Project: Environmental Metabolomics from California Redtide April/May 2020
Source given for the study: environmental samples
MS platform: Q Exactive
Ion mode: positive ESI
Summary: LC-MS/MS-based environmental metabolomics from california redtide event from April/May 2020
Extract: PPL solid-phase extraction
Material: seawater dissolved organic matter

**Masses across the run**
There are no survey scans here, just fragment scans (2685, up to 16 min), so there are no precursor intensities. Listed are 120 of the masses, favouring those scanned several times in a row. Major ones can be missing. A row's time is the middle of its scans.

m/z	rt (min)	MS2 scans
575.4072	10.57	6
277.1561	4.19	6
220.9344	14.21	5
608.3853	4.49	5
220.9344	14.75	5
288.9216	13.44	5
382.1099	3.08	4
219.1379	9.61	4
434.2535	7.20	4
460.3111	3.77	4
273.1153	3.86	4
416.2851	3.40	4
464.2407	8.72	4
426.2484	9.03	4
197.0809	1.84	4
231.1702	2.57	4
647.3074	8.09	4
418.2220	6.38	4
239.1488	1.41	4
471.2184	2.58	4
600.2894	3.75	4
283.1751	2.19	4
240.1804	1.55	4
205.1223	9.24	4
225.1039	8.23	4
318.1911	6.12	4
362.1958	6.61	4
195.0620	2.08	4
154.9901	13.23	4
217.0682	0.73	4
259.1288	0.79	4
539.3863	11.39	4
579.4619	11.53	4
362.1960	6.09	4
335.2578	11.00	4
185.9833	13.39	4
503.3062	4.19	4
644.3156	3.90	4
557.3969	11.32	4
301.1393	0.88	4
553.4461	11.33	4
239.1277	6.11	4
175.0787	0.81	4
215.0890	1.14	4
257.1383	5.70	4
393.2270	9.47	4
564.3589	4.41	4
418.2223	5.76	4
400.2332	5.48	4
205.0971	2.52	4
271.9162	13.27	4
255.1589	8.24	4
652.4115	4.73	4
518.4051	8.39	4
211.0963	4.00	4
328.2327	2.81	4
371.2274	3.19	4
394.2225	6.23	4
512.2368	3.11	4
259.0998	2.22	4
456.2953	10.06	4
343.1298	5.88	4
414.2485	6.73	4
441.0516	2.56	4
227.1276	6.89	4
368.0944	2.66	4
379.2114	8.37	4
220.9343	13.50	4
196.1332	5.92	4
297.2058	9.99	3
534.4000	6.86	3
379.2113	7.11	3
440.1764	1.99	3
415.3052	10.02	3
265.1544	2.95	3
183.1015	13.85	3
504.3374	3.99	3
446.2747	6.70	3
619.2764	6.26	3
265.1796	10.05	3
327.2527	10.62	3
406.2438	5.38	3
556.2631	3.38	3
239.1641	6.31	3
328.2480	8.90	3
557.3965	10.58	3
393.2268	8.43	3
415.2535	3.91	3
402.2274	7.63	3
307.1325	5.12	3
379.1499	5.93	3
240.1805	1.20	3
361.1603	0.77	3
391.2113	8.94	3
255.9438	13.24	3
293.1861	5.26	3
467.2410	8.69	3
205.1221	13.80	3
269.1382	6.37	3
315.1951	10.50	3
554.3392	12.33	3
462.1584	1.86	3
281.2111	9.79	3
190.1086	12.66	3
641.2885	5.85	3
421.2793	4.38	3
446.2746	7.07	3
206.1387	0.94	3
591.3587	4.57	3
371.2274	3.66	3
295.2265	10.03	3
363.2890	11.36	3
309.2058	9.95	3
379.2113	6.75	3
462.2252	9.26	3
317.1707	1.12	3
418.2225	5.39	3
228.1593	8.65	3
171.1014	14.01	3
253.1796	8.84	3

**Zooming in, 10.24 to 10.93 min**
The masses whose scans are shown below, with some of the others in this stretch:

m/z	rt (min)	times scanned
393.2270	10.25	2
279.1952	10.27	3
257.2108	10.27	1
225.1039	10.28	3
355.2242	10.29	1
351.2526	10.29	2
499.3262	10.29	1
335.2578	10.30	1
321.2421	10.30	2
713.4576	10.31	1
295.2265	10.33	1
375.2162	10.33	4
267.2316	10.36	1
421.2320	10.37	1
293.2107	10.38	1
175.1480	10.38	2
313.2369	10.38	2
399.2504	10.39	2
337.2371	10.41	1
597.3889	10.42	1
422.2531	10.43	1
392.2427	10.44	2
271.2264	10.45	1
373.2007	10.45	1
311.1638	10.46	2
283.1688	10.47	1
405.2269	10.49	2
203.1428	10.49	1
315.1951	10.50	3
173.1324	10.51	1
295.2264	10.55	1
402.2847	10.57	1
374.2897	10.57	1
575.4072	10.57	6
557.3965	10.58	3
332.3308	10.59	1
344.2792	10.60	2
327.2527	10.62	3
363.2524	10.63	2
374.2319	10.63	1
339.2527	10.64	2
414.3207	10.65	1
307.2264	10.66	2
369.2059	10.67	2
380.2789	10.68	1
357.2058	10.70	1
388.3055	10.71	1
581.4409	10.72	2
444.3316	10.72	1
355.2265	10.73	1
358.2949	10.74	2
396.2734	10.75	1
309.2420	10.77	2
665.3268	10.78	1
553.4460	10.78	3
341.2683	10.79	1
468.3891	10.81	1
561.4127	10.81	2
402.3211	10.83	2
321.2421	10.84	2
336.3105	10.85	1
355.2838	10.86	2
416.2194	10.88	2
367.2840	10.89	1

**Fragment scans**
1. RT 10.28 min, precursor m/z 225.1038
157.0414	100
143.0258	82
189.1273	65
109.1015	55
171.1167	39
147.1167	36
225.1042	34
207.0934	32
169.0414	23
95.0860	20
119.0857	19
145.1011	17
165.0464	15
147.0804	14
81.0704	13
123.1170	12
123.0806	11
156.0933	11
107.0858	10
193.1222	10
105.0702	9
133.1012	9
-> Likely formula C13H17ClO ([M+H]+, ion C13H18ClO+). Estimated probability 0.78.
Assigned peaks:
- 81.0704 C6H9+
- 95.0860 C7H11+
- 105.0702 C8H9+
- 107.0858 C8H11+
- 109.1015 C8H13+
- 119.0857 C9H11+
- 123.1170 C9H15+
- 143.0258 C7H8ClO+ (loss of C6H10)
- 145.1011 C11H13+ (loss of C2H5ClO)
- 147.0804 C10H11O+ (loss of C3H7Cl)
- 147.1167 C11H15+ (loss of C2H3ClO)
- 157.0414 C8H10ClO+ (loss of C5H8)
- 165.0464 C10H10Cl+ (loss of C3H8O)
- 169.0414 C9H10ClO+ (loss of C4H8)
- 171.1167 C13H15+
- 189.1273 C13H17O+ (loss of HCl)
- 207.0934 C13H16Cl+ (loss of H2O)
- 225.1042 precursor

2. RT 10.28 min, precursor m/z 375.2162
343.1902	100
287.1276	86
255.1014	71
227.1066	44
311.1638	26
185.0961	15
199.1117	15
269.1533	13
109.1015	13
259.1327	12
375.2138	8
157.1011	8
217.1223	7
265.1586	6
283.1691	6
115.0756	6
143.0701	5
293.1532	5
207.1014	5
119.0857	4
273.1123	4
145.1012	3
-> Likely formula C22H30O5 ([M+H]+, ion C22H31O5+). Estimated probability 0.84.
Assigned peaks:
- 109.1015 C8H13+
- 115.0756 C6H11O2+
- 119.0857 C9H11+
- 143.0701 C7H11O3+
- 157.1011 C12H13+
- 185.0961 C13H13O+
- 199.1117 C14H15O+
- 207.1014 C12H15O3+
- 217.1223 C14H17O2+
- 227.1066 C15H15O2+
- 259.1327 C16H19O3+
- 265.1586 C19H21O+
- 269.1533 C18H21O2+
- 273.1123 C16H17O4+
- 283.1691 C19H23O2+ (loss of C3H8O3)
- 287.1276 C17H19O4+ (loss of C5H12O)
- 293.1532 C20H21O2+
- 311.1638 C20H23O3+
- 343.1902 C21H27O4+ (loss of CH4O)
- 375.2138 precursor

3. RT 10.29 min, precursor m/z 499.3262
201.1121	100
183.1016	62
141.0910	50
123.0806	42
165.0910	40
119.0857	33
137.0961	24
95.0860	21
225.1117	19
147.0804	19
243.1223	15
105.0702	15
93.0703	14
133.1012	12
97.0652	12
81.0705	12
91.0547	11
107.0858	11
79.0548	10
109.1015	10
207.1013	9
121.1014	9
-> Likely formula C27H46O8 ([M+H]+, ion C27H47O8+). Estimated probability 0.86.
Assigned peaks:
- 79.0548 C6H7+
- 81.0705 C6H9+
- 91.0547 C7H7+
- 93.0703 C7H9+
- 95.0860 C7H11+
- 97.0652 C6H9O+
- 105.0702 C8H9+
- 107.0858 C8H11+
- 109.1015 C8H13+
- 119.0857 C9H11+
- 137.0961 C9H13O+
- 141.0910 C8H13O2+
- 147.0804 C10H11O+
- 165.0910 C10H13O2+
- 183.1016 C10H15O3+
- 201.1121 C10H17O4+
- 207.1013 C12H15O3+
- 225.1117 C12H17O4+
- 243.1223 C12H19O5+

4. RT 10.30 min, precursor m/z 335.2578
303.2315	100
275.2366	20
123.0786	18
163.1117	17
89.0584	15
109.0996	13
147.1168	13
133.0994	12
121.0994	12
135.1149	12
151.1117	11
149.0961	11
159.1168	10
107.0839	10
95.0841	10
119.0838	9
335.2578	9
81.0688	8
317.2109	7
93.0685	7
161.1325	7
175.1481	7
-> The ion is C21H35O3+. This scan alone may not settle the call. Estimated probability 0.96.
Assigned peaks:
- 147.1168 C11H15+
- 149.0961 C10H13O+
- 151.1117 C10H15O+
- 159.1168 C12H15+
- 161.1325 C12H17+
- 163.1117 C11H15O+
- 175.1481 C13H19+
- 275.2366 C19H31O+ (loss of C2H4O2)
- 303.2315 C20H31O2+ (loss of CH4O)
- 335.2578 precursor

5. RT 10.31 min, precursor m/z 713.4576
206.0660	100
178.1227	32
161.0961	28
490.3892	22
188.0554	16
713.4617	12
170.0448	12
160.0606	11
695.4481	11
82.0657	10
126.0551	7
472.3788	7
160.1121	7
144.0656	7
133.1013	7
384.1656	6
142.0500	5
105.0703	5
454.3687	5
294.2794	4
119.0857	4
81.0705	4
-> Best ion formula, uncertain: C37H65N2O11+. Estimated probability 0.79.
Assigned peaks:
- 81.0705 C6H9+
- 82.0657 C5H8N+
- 105.0703 C8H9+
- 119.0857 C9H11+
- 126.0551 C6H8NO2+
- 142.0500 C6H8NO3+
- 144.0656 C6H10NO3+
- 160.0606 C6H10NO4+
- 160.1121 C11H14N+
- 161.0961 C11H13O+
- 170.0448 C7H8NO4+
- 178.1227 C11H16NO+
- 188.0554 C7H10NO5+
- 206.0660 C7H12NO6+
- 294.2794 C19H36NO+
- 384.1656 C18H26NO8+
- 454.3687 C30H48NO2+
- 472.3788 C30H50NO3+
- 490.3892 C30H52NO4+
- 695.4481 C37H63N2O10+ (loss of H2O)
- 713.4617 precursor

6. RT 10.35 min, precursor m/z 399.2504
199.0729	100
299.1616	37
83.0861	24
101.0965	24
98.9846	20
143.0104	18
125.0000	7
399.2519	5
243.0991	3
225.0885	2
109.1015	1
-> [M+H]+ of Tri(butoxyethyl)phosphate (C18H39O7P); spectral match. CCCCOCCOP(=O)(OCCOCCCC)OCCOCCCC A positional isomer or stereoisomer could give the same spectrum.
Assigned peaks:
- 83.0861 C6H11+
- 98.9846 H4O4P+
- 101.0965 C6H13O+
- 125.0000 C2H6O4P+
- 143.0104 C2H8O5P+
- 199.0729 C6H16O5P+
- 225.0885 C8H18O5P+
- 243.0991 C8H20O6P+
- 299.1616 C12H28O6P+
- 399.2519 precursor

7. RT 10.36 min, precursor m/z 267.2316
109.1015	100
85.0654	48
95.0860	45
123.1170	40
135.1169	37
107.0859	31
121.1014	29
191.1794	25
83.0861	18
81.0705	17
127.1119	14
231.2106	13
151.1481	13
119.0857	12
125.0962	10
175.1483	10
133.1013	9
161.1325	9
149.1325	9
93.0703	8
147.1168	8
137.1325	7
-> Likely formula C17H30O2 ([M+H]+, ion C17H31O2+). Estimated probability 0.80.
Assigned peaks:
- 81.0705 C6H9+
- 83.0861 C6H11+
- 85.0654 C5H9O+
- 93.0703 C7H9+
- 95.0860 C7H11+
- 107.0859 C8H11+
- 109.1015 C8H13+
- 119.0857 C9H11+
- 123.1170 C9H15+
- 125.0962 C8H13O+
- 127.1119 C8H15O+
- 135.1169 C10H15+
- 137.1325 C10H17+
- 149.1325 C11H17+
- 151.1481 C11H19+
- 191.1794 C14H23+ (loss of C3H8O2)
- 231.2106 C17H27+ (loss of 2 H2O)

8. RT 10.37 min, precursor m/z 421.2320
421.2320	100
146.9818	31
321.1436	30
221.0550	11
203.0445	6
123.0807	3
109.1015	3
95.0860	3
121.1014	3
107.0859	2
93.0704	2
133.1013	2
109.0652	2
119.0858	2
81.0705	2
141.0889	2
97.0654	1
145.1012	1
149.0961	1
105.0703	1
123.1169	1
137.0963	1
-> Comes out with scan 6, and together they fit one molecule, C18H39O7P, as [M+H]+ there and [M+Na]+ here. The ion is then C18H39NaO7P+.
Ranked candidates for C18H39O7P [M+Na]+:
- Tri(butoxyethyl)phosphate, CCCCOCCOP(=O)(OCCOCCCC)OCCOCCCC, p=0.16
- none of these, p=0.84
Assigned peaks:
- 81.0705 C6H9+
- 93.0704 C7H9+
- 95.0860 C7H11+
- 97.0654 C6H9O+
- 107.0859 C8H11+
- 109.0652 C7H9O+
- 109.1015 C8H13+
- 119.0858 C9H11+
- 141.0889 C6H14NaO2+
- 145.1012 C11H13+
- 146.9818 C2H5NaO4P+
- 149.0961 C10H13O+
- 203.0445 C6H13NaO4P+
- 221.0550 C6H15NaO5P+
- 321.1436 C12H27NaO6P+
- 421.2320 precursor

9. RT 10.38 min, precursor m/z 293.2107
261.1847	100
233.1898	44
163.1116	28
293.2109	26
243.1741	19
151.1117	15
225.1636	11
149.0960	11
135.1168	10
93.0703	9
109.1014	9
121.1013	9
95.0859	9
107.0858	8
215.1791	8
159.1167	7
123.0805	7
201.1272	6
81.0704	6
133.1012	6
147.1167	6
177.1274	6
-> The ion is C18H29O3+. Estimated probability 1.00.
Assigned peaks:
- 81.0704 C6H9+
- 93.0703 C7H9+
- 95.0859 C7H11+
- 107.0858 C8H11+
- 109.1014 C8H13+
- 135.1168 C10H15+
- 147.1167 C11H15+
- 149.0960 C10H13O+
- 151.1117 C10H15O+
- 159.1167 C12H15+
- 163.1116 C11H15O+
- 177.1274 C12H17O+
- 215.1791 C16H23+ (loss of C2H6O3)
- 225.1636 C17H21+
- 233.1898 C16H25O+ (loss of C2H4O2)
- 243.1741 C17H23O+
- 261.1847 C17H25O2+ (loss of CH4O)
- 293.2109 precursor

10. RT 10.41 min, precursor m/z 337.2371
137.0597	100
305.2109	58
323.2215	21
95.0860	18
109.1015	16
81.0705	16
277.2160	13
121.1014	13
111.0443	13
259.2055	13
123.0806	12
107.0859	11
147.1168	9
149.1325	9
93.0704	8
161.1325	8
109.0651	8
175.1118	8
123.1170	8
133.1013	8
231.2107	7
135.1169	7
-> The ion is C20H33O4+. Estimated probability 1.00.
Assigned peaks:
- 81.0705 C6H9+
- 93.0704 C7H9+
- 95.0860 C7H11+
- 107.0859 C8H11+
- 109.0651 C7H9O+
- 109.1015 C8H13+
- 111.0443 C6H7O2+
- 123.1170 C9H15+
- 135.1169 C10H15+
- 137.0597 C8H9O2+
- 147.1168 C11H15+
- 149.1325 C11H17+
- 161.1325 C12H17+
- 175.1118 C12H15O+
- 231.2107 C17H27+
- 259.2055 C18H27O+ (loss of C2H6O3)
- 277.2160 C18H29O2+ (loss of C2H4O2)
- 305.2109 C19H29O3+ (loss of CH4O)
- 323.2215 C19H31O4+ (loss of CH2)

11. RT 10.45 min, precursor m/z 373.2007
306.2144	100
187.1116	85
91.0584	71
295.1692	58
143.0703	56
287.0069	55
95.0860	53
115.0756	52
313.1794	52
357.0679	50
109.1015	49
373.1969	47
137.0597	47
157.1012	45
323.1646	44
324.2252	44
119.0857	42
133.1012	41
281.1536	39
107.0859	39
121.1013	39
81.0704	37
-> The ion is C22H29O5+. Estimated probability 0.97.
Assigned peaks:
- 81.0704 C6H9+
- 95.0860 C7H11+
- 107.0859 C8H11+
- 109.1015 C8H13+
- 115.0756 C6H11O2+
- 119.0857 C9H11+
- 137.0597 C8H9O2+
- 143.0703 C7H11O3+
- 157.1012 C12H13+
- 187.1116 C13H15O+
- 281.1536 C19H21O2+ (loss of C3H8O3)
- 295.1692 C20H23O2+ (loss of C2H6O3)
- 313.1794 C20H25O3+ (loss of C2H4O2)
- 323.1646 C21H23O3+

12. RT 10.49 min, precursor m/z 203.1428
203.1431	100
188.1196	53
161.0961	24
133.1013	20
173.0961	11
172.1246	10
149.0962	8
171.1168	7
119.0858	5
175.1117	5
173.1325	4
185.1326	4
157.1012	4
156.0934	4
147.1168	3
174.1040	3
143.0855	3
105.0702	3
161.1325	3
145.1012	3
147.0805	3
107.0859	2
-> The ion is C14H19O+. Estimated probability 1.00.
Assigned peaks:
- 105.0702 C8H9+ (loss of C6H10O)
- 107.0859 C8H11+ (loss of C6H8O)
- 119.0858 C9H11+ (loss of C5H8O)
- 143.0855 C11H11+ (loss of C3H8O)
- 145.1012 C11H13+ (loss of C3H6O)
- 147.0805 C10H11O+ (loss of C4H8)
- 147.1168 C11H15+ (loss of C3H4O)
- 149.0962 C10H13O+ (loss of C4H6)
- 157.1012 C12H13+ (loss of C2H6O)
- 161.0961 C11H13O+ (loss of C3H6)
- 161.1325 C12H17+ (loss of C2H2O)
- 171.1168 C13H15+ (loss of CH4O)
- 172.1246 C13H16+•
- 173.0961 C12H13O+ (loss of C2H6)
- 173.1325 C13H17+ (loss of CH2O)
- 175.1117 C12H15O+ (loss of C2H4)
- 185.1326 C14H17+ (loss of H2O)
- 188.1196 C13H16O+•
- 203.1431 precursor

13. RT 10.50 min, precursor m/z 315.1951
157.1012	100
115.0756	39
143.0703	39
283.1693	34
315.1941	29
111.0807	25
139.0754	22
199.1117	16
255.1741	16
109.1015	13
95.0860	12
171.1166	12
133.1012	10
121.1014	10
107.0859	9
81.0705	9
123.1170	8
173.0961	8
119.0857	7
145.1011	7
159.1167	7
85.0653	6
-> The ion is C20H27O3+. Estimated probability 1.00.
Assigned peaks:
- 81.0705 C6H9+
- 85.0653 C5H9O+
- 95.0860 C7H11+
- 107.0859 C8H11+
- 109.1015 C8H13+
- 111.0807 C7H11O+
- 115.0756 C6H11O2+
- 119.0857 C9H11+
- 123.1170 C9H15+
- 139.0754 C8H11O2+
- 143.0703 C7H11O3+
- 145.1011 C11H13+
- 157.1012 C12H13+
- 159.1167 C12H15+
- 171.1166 C13H15+
- 173.0961 C12H13O+
- 199.1117 C14H15O+
- 255.1741 C18H23O+ (loss of C2H4O2)
- 283.1693 C19H23O2+ (loss of CH4O)
- 315.1941 precursor

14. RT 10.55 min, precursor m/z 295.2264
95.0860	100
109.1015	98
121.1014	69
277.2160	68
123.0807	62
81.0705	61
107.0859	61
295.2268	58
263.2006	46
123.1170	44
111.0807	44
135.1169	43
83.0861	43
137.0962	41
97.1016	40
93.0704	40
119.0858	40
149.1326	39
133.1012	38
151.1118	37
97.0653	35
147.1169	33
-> The ion is C18H31O3+. Estimated probability 1.00.
Assigned peaks:
- 81.0705 C6H9+
- 83.0861 C6H11+
- 93.0704 C7H9+
- 95.0860 C7H11+
- 97.0653 C6H9O+
- 97.1016 C7H13+
- 107.0859 C8H11+
- 109.1015 C8H13+
- 111.0807 C7H11O+
- 119.0858 C9H11+
- 123.1170 C9H15+
- 135.1169 C10H15+
- 137.0962 C9H13O+
- 147.1169 C11H15+
- 149.1326 C11H17+
- 151.1118 C10H15O+
- 263.2006 C17H27O2+ (loss of CH4O)
- 277.2160 C18H29O2+ (loss of H2O)
- 295.2268 precursor

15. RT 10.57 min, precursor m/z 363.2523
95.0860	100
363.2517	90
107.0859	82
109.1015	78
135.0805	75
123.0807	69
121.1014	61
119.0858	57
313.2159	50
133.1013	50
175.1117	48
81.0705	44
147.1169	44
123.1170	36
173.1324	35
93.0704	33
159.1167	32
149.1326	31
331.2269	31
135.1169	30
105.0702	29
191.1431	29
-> The ion is C22H35O4+. Estimated probability 0.93.
Assigned peaks:
- 81.0705 C6H9+
- 93.0704 C7H9+
- 95.0860 C7H11+
- 105.0702 C8H9+
- 107.0859 C8H11+
- 109.1015 C8H13+
- 119.0858 C9H11+
- 123.1170 C9H15+
- 135.0805 C9H11O+
- 135.1169 C10H15+
- 147.1169 C11H15+
- 149.1326 C11H17+
- 159.1167 C12H15+
- 173.1324 C13H17+
- 175.1117 C12H15O+
- 191.1431 C13H19O+
- 313.2159 C21H29O2+
- 331.2269 C21H31O3+ (loss of CH4O)
- 363.2517 precursor

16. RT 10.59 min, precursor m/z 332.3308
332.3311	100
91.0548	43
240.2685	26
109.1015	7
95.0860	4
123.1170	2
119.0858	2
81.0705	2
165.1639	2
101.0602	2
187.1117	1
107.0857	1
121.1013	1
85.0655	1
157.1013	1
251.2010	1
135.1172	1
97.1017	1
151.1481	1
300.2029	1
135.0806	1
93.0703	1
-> Benzyl-dimethyl-tetradecylammonium, CCCCCCCCCCCCCC[N+](C)(C)Cc1ccccc1 or a close isomer (C23H42N, [M]+). Estimated probability 0.91. Class: Benzene and substituted derivatives.
Assigned peaks:
- 81.0705 C6H9+
- 91.0548 C7H7+
- 95.0860 C7H11+
- 109.1015 C8H13+
- 119.0858 C9H11+
- 123.1170 C9H15+
- 240.2685 C16H34N+ (loss of C7H8)
- 332.3311 precursor

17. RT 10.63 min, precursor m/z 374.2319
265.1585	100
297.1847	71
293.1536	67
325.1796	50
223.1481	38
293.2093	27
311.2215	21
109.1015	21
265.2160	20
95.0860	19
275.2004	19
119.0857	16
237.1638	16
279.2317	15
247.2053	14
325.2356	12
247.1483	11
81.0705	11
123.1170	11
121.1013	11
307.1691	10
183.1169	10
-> Best ion formula, uncertain: C22H32NO4+. Estimated probability 0.65.
Assigned peaks:
- 81.0705 C6H9+
- 95.0860 C7H11+
- 109.1015 C8H13+
- 119.0857 C9H11+
- 123.1170 C9H15+
- 183.1169 C14H15+
- 223.1481 C17H19+
- 237.1638 C18H21+
- 247.1483 C19H19+
- 247.2053 C17H27O+
- 265.1585 C19H21O+
- 265.2160 C17H29O2+
- 275.2004 C18H27O2+ (loss of C4H5NO2)
- 293.1536 C20H21O2+
- 297.1847 C20H25O2+ (loss of C2H7NO2)
- 307.1691 C21H23O2+
- 325.1796 C21H25O3+

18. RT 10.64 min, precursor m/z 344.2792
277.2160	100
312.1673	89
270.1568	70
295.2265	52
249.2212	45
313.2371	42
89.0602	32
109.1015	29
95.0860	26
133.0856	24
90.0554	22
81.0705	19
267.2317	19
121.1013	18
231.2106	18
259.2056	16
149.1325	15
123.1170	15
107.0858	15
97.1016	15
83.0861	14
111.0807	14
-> The ion is C19H38NO4+. Estimated probability 0.99.
Assigned peaks:
- 81.0705 C6H9+
- 83.0861 C6H11+
- 95.0860 C7H11+
- 97.1016 C7H13+
- 107.0858 C8H11+
- 109.1015 C8H13+
- 111.0807 C7H11O+
- 123.1170 C9H15+
- 149.1325 C11H17+
- 231.2106 C17H27+
- 249.2212 C17H29O+
- 259.2056 C18H27O+
- 267.2317 C17H31O2+ (loss of C2H7NO2)
- 277.2160 C18H29O2+
- 295.2265 C18H31O3+
- 313.2371 C18H33O4+ (loss of CH5N)

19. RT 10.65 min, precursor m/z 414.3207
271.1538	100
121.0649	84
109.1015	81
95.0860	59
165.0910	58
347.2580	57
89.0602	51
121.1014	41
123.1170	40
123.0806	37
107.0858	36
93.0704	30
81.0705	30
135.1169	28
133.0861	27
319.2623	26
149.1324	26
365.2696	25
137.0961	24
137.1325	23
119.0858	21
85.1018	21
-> The ion is C23H44NO5+. Estimated probability 0.98.
Assigned peaks:
- 81.0705 C6H9+
- 85.1018 C6H13+
- 93.0704 C7H9+
- 95.0860 C7H11+
- 107.0858 C8H11+
- 109.1015 C8H13+
- 119.0858 C9H11+
- 121.0649 C8H9O+
- 123.1170 C9H15+
- 135.1169 C10H15+
- 137.0961 C9H13O+
- 137.1325 C10H17+
- 149.1324 C11H17+
- 165.0910 C10H13O2+
- 271.1538 C14H23O5+
- 347.2580 C22H35O3+
- 365.2696 C22H37O4+

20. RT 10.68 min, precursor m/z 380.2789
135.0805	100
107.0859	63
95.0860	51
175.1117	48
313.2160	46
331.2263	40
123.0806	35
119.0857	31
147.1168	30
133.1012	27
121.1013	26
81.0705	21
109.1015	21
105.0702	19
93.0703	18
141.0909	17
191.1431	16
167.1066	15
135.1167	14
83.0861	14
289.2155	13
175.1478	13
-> The ion is C22H38NO4+. Estimated probability 1.00.
Assigned peaks:
- 81.0705 C6H9+
- 83.0861 C6H11+
- 93.0703 C7H9+
- 95.0860 C7H11+
- 105.0702 C8H9+
- 107.0859 C8H11+
- 109.1015 C8H13+
- 119.0857 C9H11+
- 135.0805 C9H11O+
- 135.1167 C10H15+
- 141.0909 C8H13O2+
- 147.1168 C11H15+
- 167.1066 C10H15O2+
- 175.1117 C12H15O+
- 175.1478 C13H19+
- 191.1431 C13H19O+
- 313.2160 C21H29O2+
- 331.2263 C21H31O3+

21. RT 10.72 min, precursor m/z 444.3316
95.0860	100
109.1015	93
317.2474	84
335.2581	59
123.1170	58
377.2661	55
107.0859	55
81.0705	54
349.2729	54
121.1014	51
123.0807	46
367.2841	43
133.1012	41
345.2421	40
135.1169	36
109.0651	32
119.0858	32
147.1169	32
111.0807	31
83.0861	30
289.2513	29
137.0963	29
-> Likely formula C24H42O6 ([M+NH4]+, ion C24H46NO6+). Estimated probability 0.93.
Assigned peaks:
- 81.0705 C6H9+
- 83.0861 C6H11+
- 95.0860 C7H11+
- 107.0859 C8H11+
- 109.0651 C7H9O+
- 109.1015 C8H13+
- 111.0807 C7H11O+
- 119.0858 C9H11+
- 123.1170 C9H15+
- 135.1169 C10H15+
- 137.0963 C9H13O+
- 147.1169 C11H15+
- 317.2474 C21H33O2+
- 335.2581 C21H35O3+
- 345.2421 C22H33O3+
- 367.2841 C22H39O4+ (loss of C2H7NO2)

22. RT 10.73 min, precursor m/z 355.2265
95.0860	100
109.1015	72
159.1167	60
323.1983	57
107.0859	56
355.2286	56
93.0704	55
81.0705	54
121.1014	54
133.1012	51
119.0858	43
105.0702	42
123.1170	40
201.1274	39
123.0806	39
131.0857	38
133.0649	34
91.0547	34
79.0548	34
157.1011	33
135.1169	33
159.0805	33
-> The ion is C23H31O3+. Estimated probability 0.99.
Assigned peaks:
- 79.0548 C6H7+
- 81.0705 C6H9+
- 91.0547 C7H7+
- 93.0704 C7H9+
- 95.0860 C7H11+
- 105.0702 C8H9+
- 107.0859 C8H11+
- 109.1015 C8H13+
- 119.0858 C9H11+
- 123.1170 C9H15+
- 131.0857 C10H11+
- 133.0649 C9H9O+
- 135.1169 C10H15+
- 157.1011 C12H13+
- 159.0805 C11H11O+
- 159.1167 C12H15+
- 201.1274 C14H17O+
- 355.2286 precursor

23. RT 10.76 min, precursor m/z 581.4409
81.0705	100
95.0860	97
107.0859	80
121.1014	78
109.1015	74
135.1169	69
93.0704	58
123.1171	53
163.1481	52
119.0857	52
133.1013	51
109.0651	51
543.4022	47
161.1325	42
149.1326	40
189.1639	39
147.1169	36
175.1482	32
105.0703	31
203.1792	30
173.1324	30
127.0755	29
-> Formula only (level 4): C34H60O7, [M+H]+.
Assigned peaks:
- 81.0705 C6H9+
- 93.0704 C7H9+
- 95.0860 C7H11+
- 105.0703 C8H9+
- 107.0859 C8H11+
- 109.0651 C7H9O+
- 109.1015 C8H13+
- 119.0857 C9H11+
- 123.1171 C9H15+
- 127.0755 C7H11O2+
- 135.1169 C10H15+
- 147.1169 C11H15+
- 149.1326 C11H17+
- 161.1325 C12H17+
- 163.1481 C12H19+
- 173.1324 C13H17+
- 175.1482 C13H19+
- 189.1639 C14H21+
- 203.1792 C15H23+

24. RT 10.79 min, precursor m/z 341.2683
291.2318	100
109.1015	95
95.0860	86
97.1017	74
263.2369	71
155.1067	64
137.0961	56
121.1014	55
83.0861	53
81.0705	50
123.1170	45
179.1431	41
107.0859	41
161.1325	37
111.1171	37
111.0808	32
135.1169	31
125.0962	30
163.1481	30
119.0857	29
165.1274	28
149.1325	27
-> Level 3: related to FA 18:2 ethyl ester, with +O2 (+31.9898 Da). So [M+H]+ of C20H36O4. Treat the relationship as a lead only.
Assigned peaks:
- 81.0705 C6H9+
- 83.0861 C6H11+
- 95.0860 C7H11+
- 97.1017 C7H13+
- 107.0859 C8H11+
- 109.1015 C8H13+
- 111.0808 C7H11O+
- 111.1171 C8H15+
- 119.0857 C9H11+
- 123.1170 C9H15+
- 125.0962 C8H13O+
- 135.1169 C10H15+
- 149.1325 C11H17+
- 155.1067 C9H15O2+
- 161.1325 C12H17+
- 163.1481 C12H19+
- 165.1274 C11H17O+
- 263.2369 C18H31O+ (loss of C2H6O3)

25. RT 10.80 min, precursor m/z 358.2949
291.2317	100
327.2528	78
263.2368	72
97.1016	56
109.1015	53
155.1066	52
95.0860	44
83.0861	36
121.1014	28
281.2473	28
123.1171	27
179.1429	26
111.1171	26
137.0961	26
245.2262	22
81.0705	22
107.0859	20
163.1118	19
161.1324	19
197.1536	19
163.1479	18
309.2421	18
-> Comes out with scan 24, and the two masses fit one molecule, C20H36O4, as [M+H]+ there and [M+NH4]+ here. So this ion is probably C20H40NO4+.
Assigned peaks:
- 81.0705 C6H9+
- 83.0861 C6H11+
- 95.0860 C7H11+
- 97.1016 C7H13+
- 107.0859 C8H11+
- 109.1015 C8H13+
- 111.1171 C8H15+
- 123.1171 C9H15+
- 137.0961 C9H13O+
- 155.1066 C9H15O2+
- 161.1324 C12H17+
- 163.1118 C11H15O+
- 163.1479 C12H19+
- 179.1429 C12H19O+
- 197.1536 C12H21O2+
- 245.2262 C18H29+
- 263.2368 C18H31O+
- 281.2473 C18H33O2+ (loss of C2H7NO2)
- 291.2317 C19H31O2+
- 309.2421 C19H33O3+
- 327.2528 C19H35O4+ (loss of CH5N)

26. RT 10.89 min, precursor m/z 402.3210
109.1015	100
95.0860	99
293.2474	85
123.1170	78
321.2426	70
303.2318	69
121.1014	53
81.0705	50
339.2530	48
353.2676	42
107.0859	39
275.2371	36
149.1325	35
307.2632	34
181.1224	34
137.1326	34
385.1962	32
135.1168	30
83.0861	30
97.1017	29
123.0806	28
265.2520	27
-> Likely formula C22H40O5 ([M+NH4]+, ion C22H44NO5+). Estimated probability 0.97.
Assigned peaks:
- 81.0705 C6H9+
- 83.0861 C6H11+
- 95.0860 C7H11+
- 97.1017 C7H13+
- 107.0859 C8H11+
- 109.1015 C8H13+
- 123.1170 C9H15+
- 135.1168 C10H15+
- 137.1326 C10H17+
- 149.1325 C11H17+
- 181.1224 C11H17O2+
- 265.2520 C18H33O+
- 275.2371 C19H31O+
- 293.2474 C19H33O2+
- 303.2318 C20H31O2+
- 307.2632 C20H35O2+
- 321.2426 C20H33O3+
- 339.2530 C20H35O4+

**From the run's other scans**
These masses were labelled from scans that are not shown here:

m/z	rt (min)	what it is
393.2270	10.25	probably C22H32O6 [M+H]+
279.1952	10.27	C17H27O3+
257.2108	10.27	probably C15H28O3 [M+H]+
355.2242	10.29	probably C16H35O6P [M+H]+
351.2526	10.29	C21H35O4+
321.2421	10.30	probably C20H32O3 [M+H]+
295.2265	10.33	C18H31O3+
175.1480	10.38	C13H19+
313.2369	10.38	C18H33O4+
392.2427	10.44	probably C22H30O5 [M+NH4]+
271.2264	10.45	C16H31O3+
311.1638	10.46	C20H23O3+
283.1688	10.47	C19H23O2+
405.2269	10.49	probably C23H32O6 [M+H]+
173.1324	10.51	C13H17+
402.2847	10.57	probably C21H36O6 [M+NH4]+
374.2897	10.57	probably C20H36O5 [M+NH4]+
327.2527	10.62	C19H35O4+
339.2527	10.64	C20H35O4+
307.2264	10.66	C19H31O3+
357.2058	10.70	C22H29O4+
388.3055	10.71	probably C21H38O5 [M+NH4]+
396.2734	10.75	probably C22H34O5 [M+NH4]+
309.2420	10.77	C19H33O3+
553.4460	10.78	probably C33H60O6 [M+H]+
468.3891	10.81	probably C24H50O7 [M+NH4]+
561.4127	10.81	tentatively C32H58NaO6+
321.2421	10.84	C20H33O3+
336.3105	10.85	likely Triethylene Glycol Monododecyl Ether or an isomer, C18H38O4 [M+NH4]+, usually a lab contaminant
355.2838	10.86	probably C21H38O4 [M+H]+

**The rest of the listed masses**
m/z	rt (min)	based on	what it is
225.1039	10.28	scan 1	probably C13H17ClO [M+H]+
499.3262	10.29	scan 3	probably C27H46O8 [M+H]+
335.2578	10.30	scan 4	probably C21H35O3+
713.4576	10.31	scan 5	tentatively C37H65N2O11+
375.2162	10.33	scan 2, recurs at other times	probably C22H30O5 [M+H]+ (perhaps background, or a peak's tail)
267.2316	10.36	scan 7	probably C17H30O2 [M+H]+
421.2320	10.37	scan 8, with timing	probably [M+Na]+ of the molecule that gives 399.2504 (putatively Tri(butoxyethyl)phosphate), usually a lab contaminant
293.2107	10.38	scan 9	C18H29O3+
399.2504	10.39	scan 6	putatively Tri(butoxyethyl)phosphate, C18H39O7P [M+H]+, usually a lab contaminant
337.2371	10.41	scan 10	C20H33O4+
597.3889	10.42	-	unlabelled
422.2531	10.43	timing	probably [M+NH4]+ of the molecule that gives 405.2269 (C23H32O6)
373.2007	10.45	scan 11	C22H29O5+
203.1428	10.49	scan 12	C14H19O+
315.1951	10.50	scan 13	C20H27O3+
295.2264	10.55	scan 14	C18H31O3+
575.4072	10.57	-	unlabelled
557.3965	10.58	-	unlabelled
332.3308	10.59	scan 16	Benzyl-dimethyl-tetradecylammonium or an isomer, C23H42N [M]+, usually a lab contaminant
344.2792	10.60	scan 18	C19H38NO4+
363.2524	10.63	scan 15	C22H35O4+
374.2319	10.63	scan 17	tentatively C22H32NO4+
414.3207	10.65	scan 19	C23H44NO5+
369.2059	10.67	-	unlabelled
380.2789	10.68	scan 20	C22H38NO4+
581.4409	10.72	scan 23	probably C34H60O7 [M+H]+
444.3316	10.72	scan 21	probably C24H42O6 [M+NH4]+
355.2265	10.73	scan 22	C23H31O3+
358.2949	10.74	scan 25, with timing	probably [M+NH4]+ of the molecule that gives 341.2683 (C20H36O4)
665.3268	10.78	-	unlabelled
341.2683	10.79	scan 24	probably C20H36O4 [M+H]+
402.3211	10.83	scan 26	probably C22H40O5 [M+NH4]+
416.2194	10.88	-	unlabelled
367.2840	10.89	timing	probably [M+H-H2O]+ of the molecule that gives 402.3211 (C22H40O5)

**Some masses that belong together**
- At 10.39 min, 2 masses probably come from one molecule, putatively Tri(butoxyethyl)phosphate (C18H39O7P), usually a lab contaminant: 399.2504 [M+H]+ and 421.2320 [M+Na]+.
- At 10.49 min, 2 masses probably come from one molecule, C23H32O6: 405.2269 [M+H]+ and 422.2531 [M+NH4]+.
- At 10.79 min, 2 masses probably come from one molecule, C20H36O4: 341.2683 [M+H]+ and 358.2949 [M+NH4]+.
- At 10.83 min, 2 masses probably come from one molecule, C22H40O5: 402.3211 [M+NH4]+ and 367.2840 [M+H-H2O]+.